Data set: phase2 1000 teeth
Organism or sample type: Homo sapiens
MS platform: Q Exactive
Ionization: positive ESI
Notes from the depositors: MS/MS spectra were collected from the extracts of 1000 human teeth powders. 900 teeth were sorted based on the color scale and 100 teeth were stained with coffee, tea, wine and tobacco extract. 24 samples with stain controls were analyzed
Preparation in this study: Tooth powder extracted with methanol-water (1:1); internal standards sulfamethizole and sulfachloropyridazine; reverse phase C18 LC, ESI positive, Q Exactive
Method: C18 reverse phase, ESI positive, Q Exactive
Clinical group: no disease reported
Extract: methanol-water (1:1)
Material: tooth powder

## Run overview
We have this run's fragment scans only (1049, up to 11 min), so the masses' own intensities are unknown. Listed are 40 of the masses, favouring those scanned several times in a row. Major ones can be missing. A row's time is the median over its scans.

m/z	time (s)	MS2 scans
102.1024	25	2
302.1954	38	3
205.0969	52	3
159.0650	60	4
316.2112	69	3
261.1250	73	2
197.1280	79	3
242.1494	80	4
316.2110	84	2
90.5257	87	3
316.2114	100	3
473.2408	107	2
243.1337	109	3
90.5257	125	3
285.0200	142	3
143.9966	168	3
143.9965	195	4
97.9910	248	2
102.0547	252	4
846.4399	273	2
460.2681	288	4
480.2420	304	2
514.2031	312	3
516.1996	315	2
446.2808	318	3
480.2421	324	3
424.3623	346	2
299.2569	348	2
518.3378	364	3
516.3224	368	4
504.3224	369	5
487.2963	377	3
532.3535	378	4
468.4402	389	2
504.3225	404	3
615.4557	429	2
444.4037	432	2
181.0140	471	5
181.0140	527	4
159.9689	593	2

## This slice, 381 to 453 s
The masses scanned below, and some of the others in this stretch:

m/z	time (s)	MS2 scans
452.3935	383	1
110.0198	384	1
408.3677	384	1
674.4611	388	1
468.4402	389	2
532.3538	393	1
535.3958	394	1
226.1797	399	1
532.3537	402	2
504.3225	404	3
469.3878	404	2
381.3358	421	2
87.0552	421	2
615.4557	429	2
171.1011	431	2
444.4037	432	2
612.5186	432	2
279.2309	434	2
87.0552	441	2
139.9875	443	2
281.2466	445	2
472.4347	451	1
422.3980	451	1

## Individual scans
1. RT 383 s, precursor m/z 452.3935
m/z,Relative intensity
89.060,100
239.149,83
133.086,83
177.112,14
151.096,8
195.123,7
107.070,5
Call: Fragment formulas: 239.149 C10H23O6+, 195.123 C8H19O5+, 151.096 C6H15O4+, 107.070 C4H11O3+. [M+NH4]+ of C24H50O6; probably CCCCCCCCCCCCCCOCCOCCOCCOCCOCCO or a near isomer.

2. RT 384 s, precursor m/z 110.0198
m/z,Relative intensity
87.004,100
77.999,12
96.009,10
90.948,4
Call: Reads as inorganic or metal-containing ion. This scan alone may not settle the call.

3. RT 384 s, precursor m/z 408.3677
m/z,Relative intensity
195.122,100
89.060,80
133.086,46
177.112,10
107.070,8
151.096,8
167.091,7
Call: Assigned product ions: 195.122 C8H19O5+, 151.096 C6H15O4+, 107.070 C4H11O3+. Tentatively 2-[2-[2-(2-tetradecoxyethoxy)ethoxy]ethoxy]ethanol, CCCCCCCCCCCCCCOCCOCCOCCOCCO or a related isomer (C22H46O5, [M+NH4]+).

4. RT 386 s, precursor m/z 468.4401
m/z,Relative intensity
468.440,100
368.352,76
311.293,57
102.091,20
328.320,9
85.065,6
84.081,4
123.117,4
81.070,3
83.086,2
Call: [M+H]+ of C29H57NO3; probably CCCCCCCCCCCCCCCCCC(=O)OCCN1C(C)(C)CC(O)CC1(C)C or a near isomer.

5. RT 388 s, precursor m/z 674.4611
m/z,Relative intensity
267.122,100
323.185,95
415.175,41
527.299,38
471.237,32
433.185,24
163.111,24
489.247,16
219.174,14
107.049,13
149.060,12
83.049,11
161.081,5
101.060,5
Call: Likely CC(C)(C)c1cc(CCC(=O)OCC(CO)(CO)COC(=O)CCc2cc(C(C)(C)C)c(O)c(C(C)(C)C)c2)cc(C(C)(C)C)c1O (C39H60O8, [M+NH4]+).
Chance of each structure for C39H60O8 [M+NH4]+:
CC(C)(C)c1cc(CCC(=O)OCC(CO)(CO)COC(=O)CCc2cc(C(C)(C)C)c(O)c(C(C)(C)C)c2)cc(C(C)(C)C)c1O: 0.77
something else: 0.23

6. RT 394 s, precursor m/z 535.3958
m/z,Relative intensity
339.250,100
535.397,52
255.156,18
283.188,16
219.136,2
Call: Ion formula probably C30H56NaO6+. This scan alone may not settle the call.

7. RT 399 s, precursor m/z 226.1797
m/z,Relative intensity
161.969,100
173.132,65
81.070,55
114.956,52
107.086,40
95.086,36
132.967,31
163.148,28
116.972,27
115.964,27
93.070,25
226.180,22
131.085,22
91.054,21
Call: Assigned product ions: 173.132 C13H17+, 107.086 C8H11+, 95.086 C7H11+, 81.070 C6H9+. Ion formula probably C13H24NO2+.

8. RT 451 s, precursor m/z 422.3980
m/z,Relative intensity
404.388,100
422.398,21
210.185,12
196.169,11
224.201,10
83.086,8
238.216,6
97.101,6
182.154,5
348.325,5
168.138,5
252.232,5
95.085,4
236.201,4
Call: Assigned product ions: 404.388 C27H50NO+, 210.185 C13H24NO+. Composition C27H52NO2+; not identified further.

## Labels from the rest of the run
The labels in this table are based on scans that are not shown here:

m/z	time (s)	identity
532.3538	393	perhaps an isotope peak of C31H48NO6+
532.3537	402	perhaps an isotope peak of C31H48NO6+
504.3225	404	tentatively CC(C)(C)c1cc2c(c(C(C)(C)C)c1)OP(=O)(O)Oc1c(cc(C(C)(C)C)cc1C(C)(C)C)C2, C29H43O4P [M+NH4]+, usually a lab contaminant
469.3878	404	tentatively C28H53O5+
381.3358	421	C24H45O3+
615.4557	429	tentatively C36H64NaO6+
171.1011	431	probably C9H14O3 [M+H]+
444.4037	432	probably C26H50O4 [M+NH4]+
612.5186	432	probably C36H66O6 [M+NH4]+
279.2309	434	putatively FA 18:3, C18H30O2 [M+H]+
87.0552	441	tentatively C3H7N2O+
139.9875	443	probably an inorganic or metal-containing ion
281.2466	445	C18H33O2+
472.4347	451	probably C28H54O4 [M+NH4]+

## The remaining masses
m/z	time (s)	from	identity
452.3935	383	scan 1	likely CCCCCCCCCCCCCCOCCOCCOCCOCCOCCO or an isomer, C24H50O6 [M+NH4]+, usually a lab contaminant
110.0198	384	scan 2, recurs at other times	probably an inorganic or metal-containing ion (perhaps background, or a peak's tail)
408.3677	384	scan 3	tentatively 2-[2-[2-(2-tetradecoxyethoxy)ethoxy]ethoxy]ethanol or an isomer, C22H46O5 [M+NH4]+, usually a lab contaminant
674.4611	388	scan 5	likely CC(C)(C)c1cc(CCC(=O)OCC(CO)(CO)COC(=O)CCc2cc(C(C)(C)C)c(O)c(C(C)(C)C)c2)cc(C(C)(C)C)c1O, C39H60O8 [M+NH4]+, usually a lab contaminant
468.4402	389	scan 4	likely CCCCCCCCCCCCCCCCCC(=O)OCCN1C(C)(C)CC(O)CC1(C)C or an isomer, C29H57NO3 [M+H]+, usually a lab contaminant
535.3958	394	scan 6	tentatively C30H56NaO6+
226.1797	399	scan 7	tentatively C13H24NO2+
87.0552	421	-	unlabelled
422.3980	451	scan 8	C27H52NO2+